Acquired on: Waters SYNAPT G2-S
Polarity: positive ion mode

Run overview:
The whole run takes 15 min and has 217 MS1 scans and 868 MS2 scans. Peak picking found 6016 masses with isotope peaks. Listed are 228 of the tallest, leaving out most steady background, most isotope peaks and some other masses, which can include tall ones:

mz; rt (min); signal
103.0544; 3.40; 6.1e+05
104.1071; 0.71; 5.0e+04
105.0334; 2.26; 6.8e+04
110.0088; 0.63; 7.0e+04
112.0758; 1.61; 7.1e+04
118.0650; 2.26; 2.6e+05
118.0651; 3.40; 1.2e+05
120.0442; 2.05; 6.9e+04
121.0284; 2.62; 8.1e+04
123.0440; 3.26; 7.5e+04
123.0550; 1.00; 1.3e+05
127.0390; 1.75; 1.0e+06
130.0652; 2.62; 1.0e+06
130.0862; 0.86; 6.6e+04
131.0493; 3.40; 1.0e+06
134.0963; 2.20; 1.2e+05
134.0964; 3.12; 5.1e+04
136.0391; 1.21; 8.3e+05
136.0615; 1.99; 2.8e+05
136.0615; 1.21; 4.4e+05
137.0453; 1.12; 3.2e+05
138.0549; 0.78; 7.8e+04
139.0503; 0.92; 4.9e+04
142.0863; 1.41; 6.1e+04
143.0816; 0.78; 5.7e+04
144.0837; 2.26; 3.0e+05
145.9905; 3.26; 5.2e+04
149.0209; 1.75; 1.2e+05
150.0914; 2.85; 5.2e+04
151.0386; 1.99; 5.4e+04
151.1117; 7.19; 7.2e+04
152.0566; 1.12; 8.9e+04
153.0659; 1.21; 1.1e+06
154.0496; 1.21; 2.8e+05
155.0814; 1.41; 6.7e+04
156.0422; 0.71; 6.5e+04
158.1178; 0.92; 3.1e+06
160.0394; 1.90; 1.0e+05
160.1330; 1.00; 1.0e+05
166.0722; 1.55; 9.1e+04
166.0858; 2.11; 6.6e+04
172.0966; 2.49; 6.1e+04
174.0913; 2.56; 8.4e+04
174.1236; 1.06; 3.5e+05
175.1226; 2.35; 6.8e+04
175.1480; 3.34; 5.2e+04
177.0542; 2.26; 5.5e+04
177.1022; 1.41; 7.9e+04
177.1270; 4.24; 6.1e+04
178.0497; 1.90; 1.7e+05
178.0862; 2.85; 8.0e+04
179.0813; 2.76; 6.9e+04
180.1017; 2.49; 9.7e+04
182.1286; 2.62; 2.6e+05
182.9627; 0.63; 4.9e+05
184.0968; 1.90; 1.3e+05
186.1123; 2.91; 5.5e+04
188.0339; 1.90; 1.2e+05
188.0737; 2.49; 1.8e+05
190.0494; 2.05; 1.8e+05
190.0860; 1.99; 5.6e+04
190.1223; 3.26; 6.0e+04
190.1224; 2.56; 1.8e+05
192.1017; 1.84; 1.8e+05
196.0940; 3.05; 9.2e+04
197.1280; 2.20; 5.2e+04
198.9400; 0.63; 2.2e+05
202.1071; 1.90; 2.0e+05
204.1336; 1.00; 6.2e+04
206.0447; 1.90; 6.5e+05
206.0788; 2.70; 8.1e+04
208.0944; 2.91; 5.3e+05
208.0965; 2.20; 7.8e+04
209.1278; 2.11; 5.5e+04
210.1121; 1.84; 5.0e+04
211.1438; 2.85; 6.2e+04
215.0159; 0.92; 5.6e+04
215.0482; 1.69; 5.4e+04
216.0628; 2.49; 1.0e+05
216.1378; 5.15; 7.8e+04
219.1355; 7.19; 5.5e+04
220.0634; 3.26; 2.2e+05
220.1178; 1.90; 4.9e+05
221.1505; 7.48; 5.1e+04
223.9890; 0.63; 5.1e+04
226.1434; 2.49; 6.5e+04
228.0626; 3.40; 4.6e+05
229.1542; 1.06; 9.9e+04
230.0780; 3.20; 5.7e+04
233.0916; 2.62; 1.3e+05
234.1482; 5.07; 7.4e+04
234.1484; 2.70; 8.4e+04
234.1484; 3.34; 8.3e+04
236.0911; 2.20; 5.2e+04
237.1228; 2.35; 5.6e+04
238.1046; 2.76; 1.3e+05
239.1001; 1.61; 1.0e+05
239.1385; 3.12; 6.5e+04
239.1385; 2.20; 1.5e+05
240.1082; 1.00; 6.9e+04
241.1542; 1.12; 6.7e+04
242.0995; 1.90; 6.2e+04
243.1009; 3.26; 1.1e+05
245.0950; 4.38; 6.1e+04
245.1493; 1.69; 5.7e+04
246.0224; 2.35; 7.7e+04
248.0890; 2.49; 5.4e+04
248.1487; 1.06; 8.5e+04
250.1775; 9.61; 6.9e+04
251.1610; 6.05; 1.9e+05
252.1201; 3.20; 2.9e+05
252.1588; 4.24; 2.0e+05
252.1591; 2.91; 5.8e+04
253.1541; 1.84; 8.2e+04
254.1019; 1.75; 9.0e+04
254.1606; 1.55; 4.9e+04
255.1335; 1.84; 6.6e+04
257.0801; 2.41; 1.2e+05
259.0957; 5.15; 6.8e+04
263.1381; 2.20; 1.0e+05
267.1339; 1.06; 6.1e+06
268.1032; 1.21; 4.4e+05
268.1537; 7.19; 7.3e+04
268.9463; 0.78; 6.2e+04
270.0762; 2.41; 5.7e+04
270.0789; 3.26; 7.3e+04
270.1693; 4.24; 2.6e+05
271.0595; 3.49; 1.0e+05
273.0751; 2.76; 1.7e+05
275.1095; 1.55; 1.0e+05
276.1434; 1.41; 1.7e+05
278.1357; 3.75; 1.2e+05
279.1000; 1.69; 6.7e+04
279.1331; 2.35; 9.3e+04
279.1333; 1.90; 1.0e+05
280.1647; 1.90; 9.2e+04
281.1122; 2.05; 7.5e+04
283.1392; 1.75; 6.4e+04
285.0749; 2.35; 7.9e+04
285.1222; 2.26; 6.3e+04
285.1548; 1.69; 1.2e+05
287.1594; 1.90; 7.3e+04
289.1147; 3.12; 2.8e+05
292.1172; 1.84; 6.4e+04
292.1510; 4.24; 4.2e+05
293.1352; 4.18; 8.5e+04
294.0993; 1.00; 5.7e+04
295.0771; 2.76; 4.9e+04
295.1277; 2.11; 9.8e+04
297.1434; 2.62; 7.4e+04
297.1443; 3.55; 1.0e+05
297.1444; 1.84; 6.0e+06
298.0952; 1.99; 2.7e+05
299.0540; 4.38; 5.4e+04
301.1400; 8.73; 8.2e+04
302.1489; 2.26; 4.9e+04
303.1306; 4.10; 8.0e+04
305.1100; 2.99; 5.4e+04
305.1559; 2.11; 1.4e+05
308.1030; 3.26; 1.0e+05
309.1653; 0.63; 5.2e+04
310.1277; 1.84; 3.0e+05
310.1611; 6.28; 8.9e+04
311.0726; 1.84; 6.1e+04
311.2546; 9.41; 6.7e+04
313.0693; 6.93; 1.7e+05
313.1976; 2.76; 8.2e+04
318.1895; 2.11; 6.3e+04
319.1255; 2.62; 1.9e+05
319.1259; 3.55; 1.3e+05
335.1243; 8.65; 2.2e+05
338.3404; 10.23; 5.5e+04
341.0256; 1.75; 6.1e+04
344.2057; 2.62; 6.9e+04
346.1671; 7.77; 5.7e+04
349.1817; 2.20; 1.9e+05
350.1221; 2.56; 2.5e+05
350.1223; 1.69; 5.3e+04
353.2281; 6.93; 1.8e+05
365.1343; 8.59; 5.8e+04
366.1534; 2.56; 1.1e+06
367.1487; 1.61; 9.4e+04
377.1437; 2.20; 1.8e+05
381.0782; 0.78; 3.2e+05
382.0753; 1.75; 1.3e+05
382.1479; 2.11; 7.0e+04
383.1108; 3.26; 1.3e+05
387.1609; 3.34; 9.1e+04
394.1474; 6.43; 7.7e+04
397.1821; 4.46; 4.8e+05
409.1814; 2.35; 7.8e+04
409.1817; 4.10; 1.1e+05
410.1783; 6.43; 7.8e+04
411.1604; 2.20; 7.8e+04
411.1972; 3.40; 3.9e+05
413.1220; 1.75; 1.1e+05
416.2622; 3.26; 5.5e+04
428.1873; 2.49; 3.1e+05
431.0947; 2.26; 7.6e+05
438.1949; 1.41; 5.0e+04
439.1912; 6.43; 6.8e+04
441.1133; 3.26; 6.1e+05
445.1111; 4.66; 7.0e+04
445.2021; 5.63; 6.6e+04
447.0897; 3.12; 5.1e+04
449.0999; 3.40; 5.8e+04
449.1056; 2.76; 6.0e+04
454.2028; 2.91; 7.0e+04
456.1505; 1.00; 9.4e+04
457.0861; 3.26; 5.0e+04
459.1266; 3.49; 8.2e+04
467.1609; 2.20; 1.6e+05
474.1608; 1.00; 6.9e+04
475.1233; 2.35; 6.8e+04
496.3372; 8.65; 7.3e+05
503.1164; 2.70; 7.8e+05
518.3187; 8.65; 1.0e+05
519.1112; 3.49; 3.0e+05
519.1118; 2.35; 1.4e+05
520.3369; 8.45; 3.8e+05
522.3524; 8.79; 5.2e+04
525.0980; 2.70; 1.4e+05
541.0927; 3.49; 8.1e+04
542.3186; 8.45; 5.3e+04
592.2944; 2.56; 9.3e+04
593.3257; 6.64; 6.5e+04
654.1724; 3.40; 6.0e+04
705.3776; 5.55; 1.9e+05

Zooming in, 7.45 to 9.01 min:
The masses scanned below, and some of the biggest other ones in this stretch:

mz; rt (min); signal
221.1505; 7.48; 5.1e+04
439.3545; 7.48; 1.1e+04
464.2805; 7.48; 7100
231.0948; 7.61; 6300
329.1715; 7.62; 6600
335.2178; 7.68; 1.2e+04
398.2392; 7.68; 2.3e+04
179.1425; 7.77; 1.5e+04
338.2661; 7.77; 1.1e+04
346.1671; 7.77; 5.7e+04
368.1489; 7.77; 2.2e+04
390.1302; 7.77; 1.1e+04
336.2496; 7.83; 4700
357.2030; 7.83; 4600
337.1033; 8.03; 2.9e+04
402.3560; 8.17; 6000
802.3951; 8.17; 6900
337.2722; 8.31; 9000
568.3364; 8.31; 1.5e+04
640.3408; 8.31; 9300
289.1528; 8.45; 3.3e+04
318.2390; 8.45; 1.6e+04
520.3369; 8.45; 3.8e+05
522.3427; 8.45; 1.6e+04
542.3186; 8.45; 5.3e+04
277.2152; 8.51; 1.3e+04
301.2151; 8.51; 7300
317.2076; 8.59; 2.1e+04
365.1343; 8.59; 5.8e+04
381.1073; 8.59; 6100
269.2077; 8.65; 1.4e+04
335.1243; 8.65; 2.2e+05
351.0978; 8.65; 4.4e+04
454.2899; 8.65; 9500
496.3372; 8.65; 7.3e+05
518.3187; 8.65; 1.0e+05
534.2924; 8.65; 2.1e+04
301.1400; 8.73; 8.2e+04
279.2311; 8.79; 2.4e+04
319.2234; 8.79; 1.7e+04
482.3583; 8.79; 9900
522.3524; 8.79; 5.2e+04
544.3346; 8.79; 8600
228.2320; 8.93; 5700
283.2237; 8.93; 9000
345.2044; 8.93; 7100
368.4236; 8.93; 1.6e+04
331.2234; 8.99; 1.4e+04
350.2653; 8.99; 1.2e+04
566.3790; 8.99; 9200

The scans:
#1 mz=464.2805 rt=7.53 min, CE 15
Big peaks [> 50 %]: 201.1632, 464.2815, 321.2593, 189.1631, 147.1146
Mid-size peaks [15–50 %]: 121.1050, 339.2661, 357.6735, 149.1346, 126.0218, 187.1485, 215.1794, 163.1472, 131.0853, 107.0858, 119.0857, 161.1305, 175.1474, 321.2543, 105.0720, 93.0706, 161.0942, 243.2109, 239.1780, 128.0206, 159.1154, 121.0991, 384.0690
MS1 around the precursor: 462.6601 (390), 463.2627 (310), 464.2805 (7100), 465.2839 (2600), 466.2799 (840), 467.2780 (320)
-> Tentative composition C26H42NO4S+. (p = 0.83).
Assigned peaks: 464.2815 C26H42NO4S+ (precursor) | 339.2661 C24H35O+ loss of C2H7NO3S | 243.2109 C18H27+ | 239.1780 C18H23+ | 215.1794 C16H23+ | 201.1632 C15H21+ | 189.1631 C14H21+ | 187.1485 C14H19+ | 175.1474 C13H19+ | 163.1472 C12H19+ | 131.0853 C10H11+ | 126.0218 C2H8NO3S+ | 119.0857 C9H11+ | 107.0858 C8H11+ | 93.0706 C7H9+

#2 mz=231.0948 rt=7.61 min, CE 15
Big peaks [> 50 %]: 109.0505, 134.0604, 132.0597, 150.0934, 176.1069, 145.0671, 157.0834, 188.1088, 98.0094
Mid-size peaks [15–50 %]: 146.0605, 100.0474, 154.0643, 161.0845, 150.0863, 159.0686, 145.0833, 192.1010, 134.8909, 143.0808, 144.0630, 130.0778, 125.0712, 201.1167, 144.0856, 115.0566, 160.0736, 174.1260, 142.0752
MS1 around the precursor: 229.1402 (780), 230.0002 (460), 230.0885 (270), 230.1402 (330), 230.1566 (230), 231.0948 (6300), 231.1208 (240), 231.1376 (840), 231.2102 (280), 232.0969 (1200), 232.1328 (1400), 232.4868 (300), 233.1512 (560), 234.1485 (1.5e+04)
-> Formula: undetermined. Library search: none.

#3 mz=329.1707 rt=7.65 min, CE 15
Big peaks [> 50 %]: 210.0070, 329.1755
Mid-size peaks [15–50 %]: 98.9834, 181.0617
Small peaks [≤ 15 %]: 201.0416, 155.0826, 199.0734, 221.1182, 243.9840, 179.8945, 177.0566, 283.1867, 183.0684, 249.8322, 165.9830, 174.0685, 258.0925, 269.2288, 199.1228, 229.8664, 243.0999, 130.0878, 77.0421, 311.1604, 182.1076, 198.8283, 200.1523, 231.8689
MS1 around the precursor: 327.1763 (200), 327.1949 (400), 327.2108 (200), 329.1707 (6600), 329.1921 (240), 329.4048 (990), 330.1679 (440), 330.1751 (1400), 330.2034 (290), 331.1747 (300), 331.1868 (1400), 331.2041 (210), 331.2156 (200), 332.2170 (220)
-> Losses from the precursor: H2O to 311.1604. Formula: undetermined. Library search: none.

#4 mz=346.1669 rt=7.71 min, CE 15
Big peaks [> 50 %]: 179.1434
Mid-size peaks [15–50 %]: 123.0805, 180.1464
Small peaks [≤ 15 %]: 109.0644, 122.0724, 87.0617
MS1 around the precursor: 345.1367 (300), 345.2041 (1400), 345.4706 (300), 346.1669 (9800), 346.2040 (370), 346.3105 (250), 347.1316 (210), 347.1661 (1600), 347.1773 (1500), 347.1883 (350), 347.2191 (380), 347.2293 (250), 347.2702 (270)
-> The ion is C16H28NO5S+. (p = 0.92).
Assigned peaks: 179.1434 C12H19O+ loss of C4H9NO4S | 123.0805 C8H11O+ | 109.0644 C7H9O+

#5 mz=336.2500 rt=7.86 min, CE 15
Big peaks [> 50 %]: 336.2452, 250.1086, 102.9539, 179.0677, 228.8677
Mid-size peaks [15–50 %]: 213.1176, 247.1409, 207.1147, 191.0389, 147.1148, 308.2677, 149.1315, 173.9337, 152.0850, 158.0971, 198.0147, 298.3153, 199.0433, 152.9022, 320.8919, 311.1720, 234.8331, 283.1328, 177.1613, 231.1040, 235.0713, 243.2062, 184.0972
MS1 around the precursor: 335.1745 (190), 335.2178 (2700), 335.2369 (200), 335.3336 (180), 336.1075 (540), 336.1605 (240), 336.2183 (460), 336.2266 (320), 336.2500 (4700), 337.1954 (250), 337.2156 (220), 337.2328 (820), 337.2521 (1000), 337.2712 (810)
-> Formula: undetermined. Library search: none.

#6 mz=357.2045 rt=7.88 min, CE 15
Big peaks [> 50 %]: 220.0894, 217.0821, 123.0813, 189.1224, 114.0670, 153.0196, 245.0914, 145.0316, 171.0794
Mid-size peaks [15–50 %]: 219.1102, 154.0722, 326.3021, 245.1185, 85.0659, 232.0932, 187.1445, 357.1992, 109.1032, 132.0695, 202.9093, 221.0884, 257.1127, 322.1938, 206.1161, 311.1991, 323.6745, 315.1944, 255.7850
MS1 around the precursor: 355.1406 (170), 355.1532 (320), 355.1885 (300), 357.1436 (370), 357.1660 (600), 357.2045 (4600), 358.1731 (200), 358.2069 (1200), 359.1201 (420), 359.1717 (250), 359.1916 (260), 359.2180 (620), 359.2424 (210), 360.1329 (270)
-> Tentative composition C22H29O4+. Some main peaks are unassigned, so the spectrum may be mixed.

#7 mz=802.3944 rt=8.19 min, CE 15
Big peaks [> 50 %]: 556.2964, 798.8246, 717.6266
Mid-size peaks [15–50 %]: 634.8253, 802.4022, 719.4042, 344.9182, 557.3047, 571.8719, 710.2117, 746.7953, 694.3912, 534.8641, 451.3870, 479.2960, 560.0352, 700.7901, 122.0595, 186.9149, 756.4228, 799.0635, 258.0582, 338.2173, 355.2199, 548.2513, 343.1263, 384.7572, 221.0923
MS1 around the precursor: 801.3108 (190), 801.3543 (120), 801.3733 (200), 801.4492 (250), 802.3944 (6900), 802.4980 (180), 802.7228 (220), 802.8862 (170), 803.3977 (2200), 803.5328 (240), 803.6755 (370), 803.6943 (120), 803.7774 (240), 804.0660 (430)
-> Formula: undetermined. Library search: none.

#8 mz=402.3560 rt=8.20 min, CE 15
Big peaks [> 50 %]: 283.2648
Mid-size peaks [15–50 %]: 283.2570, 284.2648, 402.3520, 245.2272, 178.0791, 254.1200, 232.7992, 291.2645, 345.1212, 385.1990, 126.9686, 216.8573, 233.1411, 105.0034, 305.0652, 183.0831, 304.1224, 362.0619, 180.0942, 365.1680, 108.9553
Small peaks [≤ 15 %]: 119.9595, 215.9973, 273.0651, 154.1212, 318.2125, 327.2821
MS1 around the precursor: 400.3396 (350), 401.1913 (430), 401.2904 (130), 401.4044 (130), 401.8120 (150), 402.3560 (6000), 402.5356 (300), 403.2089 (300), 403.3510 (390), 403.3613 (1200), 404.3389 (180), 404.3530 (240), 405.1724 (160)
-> Tentative composition C23H48NO4+. The call may need more than this one scan. Some main peaks are unassigned, so the spectrum may be mixed.

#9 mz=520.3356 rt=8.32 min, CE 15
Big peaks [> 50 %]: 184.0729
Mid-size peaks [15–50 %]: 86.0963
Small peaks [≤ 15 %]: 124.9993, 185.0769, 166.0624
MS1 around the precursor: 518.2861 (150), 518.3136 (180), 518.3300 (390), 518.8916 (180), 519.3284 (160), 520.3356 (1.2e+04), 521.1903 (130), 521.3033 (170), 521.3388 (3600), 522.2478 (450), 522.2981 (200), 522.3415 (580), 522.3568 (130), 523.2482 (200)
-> Likely the lipid LPC 18:2 (C26H50NO7P, [M+H]+). (p = 0.84).
Assigned peaks: 184.0729 C5H15NO4P+ | 124.9993 C2H6O4P+ | 86.0963 C5H12N+

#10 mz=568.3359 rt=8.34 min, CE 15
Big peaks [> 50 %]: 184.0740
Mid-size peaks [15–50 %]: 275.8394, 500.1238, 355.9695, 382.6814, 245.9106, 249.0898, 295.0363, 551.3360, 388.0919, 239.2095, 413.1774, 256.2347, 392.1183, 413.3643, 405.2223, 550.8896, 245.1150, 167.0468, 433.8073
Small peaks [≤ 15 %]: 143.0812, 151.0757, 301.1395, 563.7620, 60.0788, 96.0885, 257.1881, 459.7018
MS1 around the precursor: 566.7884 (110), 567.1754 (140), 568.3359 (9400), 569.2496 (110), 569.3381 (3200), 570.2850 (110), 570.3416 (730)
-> The ion is C30H51NO7P+. This scan alone may not settle the call. Some main peaks are unassigned, so the spectrum may be mixed.

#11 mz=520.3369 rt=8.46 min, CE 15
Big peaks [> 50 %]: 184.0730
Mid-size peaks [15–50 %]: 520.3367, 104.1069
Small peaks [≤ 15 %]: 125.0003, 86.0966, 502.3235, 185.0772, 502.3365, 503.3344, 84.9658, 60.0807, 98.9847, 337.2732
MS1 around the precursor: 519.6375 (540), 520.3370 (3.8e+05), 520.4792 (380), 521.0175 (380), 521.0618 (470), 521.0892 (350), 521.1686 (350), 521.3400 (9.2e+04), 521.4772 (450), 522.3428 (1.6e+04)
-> Fragments are those of a lysophosphatidylcholine. Mass fits LPC 18:2, C26H50NO7P, as [M+H]+. Double-bond position and branching are not determined.
Assigned peaks: 520.3367 C26H51NO7P+ (precursor) | 184.0730 C5H15NO4P+ | 125.0003 C2H6O4P+ | 104.1069 C5H14NO+ | 86.0966 C5H12N+

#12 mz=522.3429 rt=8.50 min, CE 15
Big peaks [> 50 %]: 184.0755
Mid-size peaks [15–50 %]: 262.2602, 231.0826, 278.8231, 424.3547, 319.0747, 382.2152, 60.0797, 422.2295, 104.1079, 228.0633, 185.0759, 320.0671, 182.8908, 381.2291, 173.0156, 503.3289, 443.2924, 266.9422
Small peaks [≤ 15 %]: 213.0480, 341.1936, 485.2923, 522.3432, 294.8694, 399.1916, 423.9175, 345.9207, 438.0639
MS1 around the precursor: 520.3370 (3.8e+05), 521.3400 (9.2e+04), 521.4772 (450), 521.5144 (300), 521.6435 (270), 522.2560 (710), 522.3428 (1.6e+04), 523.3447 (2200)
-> Small ions: 104.1079 C5H14NO+, 60.0797 C3H10N+. Often a marker: 104.1079 (choline); isomers are possible. Formula: undetermined. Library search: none.

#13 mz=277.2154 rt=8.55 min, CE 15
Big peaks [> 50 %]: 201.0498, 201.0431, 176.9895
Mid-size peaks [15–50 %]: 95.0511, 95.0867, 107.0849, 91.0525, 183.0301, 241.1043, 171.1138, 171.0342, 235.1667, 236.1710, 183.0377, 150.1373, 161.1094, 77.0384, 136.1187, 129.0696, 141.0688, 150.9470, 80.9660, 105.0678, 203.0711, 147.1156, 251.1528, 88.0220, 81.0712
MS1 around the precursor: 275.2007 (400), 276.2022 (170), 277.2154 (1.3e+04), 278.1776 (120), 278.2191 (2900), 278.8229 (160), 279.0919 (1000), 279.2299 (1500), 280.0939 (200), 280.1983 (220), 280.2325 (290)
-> Tentative composition C18H29O2+. Some main peaks are unassigned, so the spectrum may be mixed.

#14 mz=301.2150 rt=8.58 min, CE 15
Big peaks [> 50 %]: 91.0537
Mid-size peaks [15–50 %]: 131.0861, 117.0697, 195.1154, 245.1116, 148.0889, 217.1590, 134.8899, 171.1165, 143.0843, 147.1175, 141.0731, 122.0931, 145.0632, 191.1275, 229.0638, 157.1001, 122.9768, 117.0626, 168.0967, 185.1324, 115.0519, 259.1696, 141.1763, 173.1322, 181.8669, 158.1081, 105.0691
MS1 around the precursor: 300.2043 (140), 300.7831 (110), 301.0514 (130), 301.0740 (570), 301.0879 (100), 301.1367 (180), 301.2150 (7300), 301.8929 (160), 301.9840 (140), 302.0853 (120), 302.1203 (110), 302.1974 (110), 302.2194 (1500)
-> The ion is C20H29O2+. Some main peaks are unassigned, so the spectrum may be mixed.

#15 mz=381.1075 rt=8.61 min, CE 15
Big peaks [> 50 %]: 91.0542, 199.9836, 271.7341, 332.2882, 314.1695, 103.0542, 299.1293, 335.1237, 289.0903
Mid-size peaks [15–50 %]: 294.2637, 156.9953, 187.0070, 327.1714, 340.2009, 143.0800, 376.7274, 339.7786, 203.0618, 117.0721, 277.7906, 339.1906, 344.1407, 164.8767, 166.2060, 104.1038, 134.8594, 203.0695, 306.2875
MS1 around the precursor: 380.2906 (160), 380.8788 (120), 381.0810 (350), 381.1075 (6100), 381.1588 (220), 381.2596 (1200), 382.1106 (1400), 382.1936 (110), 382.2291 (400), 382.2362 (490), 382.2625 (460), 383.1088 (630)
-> Small ions: 103.0542 C8H7+, 91.0542 C7H7+. Often a marker: 91.0542 (benzyl or tropylium); isomers are possible. Formula: undetermined. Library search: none.

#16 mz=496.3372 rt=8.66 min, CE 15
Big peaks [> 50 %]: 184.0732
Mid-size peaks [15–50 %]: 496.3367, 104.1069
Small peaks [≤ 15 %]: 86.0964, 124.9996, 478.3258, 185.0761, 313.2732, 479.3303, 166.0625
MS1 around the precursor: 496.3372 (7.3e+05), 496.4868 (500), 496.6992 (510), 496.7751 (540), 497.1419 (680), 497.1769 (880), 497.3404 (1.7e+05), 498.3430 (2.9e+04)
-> [M+H]+ of LPC 16:0, C24H50NO7P (rule-based lipid annotation).
Assigned peaks: 496.3367 C24H51NO7P+ (precursor) | 478.3258 C24H49NO6P+ loss of H2O | 184.0732 C5H15NO4P+ | 124.9996 C2H6O4P+ | 104.1069 C5H14NO+ | 86.0964 C5H12N+

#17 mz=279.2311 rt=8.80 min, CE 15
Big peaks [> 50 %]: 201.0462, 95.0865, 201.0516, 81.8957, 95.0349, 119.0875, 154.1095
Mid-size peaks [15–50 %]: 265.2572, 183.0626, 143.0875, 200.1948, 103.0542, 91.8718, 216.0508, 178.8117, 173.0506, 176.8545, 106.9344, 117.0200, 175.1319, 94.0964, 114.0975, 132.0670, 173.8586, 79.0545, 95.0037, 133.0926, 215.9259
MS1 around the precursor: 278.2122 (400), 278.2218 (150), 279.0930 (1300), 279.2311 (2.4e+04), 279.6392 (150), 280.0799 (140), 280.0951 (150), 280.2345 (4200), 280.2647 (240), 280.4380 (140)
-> Small ions: 95.0865 C7H11+, 79.0545 C6H7+. Formula: undetermined. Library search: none.

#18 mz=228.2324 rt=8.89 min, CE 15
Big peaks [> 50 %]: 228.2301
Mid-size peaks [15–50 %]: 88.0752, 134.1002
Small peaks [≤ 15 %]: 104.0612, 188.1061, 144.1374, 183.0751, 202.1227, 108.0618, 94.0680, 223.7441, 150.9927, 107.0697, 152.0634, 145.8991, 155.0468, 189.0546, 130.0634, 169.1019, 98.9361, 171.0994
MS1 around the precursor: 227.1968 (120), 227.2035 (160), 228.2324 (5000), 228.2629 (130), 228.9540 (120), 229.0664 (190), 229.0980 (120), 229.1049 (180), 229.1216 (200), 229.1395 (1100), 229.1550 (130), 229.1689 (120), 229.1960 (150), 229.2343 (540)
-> Small ions: 88.0752 C4H10NO+. Formula: undetermined. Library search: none.

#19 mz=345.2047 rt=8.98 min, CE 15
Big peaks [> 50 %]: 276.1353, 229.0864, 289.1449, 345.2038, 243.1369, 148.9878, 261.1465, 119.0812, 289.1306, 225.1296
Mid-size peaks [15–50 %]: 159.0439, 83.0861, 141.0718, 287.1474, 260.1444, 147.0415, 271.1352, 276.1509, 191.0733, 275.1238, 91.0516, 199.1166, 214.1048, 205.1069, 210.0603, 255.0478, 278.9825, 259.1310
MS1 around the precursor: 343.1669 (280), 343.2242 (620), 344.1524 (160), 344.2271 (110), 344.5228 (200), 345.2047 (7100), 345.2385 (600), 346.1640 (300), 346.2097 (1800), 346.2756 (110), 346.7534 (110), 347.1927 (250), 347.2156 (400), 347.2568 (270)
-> The ion is C21H29O4+.

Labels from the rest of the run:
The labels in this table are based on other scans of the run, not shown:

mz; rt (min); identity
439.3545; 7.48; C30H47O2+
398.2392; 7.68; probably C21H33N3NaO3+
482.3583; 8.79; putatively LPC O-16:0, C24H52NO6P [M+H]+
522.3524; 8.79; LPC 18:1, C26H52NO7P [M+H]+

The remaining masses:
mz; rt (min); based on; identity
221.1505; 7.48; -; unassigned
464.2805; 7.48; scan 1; tentatively C26H42NO4S+
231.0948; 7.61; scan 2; unassigned
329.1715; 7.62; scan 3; unassigned
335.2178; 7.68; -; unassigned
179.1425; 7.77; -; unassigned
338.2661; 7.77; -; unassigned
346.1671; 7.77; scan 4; C16H28NO5S+, which with 368.1489 and 390.1302 fits [M+H]+ of C16H27NO5S
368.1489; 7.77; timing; probably [M+Na]+ of the molecule that gives 346.1671 (C16H27NO5S)
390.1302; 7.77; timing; probably [M+2Na-H]+ of the molecule that gives 346.1671 (C16H27NO5S)
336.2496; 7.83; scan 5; unassigned
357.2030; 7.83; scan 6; tentatively C22H29O4+ (the spectrum may be mixed)
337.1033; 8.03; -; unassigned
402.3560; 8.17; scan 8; tentatively C23H48NO4+ (the spectrum may be mixed)
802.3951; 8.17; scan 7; unassigned
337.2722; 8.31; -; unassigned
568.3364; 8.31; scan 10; probably C30H51NO7P+ (the spectrum may be mixed)
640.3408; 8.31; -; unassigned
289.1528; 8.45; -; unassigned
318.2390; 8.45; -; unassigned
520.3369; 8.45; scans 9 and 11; likely LPC 18:2, C26H50NO7P [M+H]+
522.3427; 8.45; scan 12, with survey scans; probably an isotope peak of 520.3369
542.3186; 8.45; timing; probably [M+Na]+ of the molecule that gives 520.3369 (likely LPC 18:2)
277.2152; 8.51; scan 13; tentatively C18H29O2+ (the spectrum may be mixed)
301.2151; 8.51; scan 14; probably C20H29O2+ (the spectrum may be mixed)
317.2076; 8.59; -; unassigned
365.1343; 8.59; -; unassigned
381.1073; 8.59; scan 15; unassigned
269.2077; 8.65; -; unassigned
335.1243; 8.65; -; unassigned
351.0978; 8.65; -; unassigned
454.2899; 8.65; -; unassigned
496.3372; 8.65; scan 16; LPC 16:0, C24H50NO7P [M+H]+
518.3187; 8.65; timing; probably [M+Na]+ of the molecule that gives 496.3372 (LPC 16:0)
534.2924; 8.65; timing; probably [M+K]+ of the molecule that gives 496.3372 (LPC 16:0)
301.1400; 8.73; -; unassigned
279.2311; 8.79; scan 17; unassigned
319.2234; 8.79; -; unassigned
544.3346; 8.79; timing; probably [M+Na]+ of the molecule that gives 522.3524 (LPC 18:1)
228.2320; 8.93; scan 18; unassigned
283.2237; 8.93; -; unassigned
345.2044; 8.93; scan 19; probably C21H29O4+
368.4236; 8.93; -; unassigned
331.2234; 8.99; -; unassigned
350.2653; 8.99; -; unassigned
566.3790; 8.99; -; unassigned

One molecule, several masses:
- At 7.77 min, 3 masses probably come from one molecule, C16H27NO5S: 346.1671 [M+H]+, 368.1489 [M+Na]+ and 390.1302 [M+2Na-H]+.
- At 8.45 min, 2 masses probably come from one molecule, likely LPC 18:2 (C26H50NO7P): 520.3369 [M+H]+ and 542.3186 [M+Na]+.
- At 8.65 min, 3 masses probably come from one molecule, LPC 16:0 (C24H50NO7P): 496.3372 [M+H]+, 518.3187 [M+Na]+ and 534.2924 [M+K]+.
- At 8.79 min, 2 masses probably come from one molecule, LPC 18:1 (C26H52NO7P): 522.3524 [M+H]+ and 544.3346 [M+Na]+.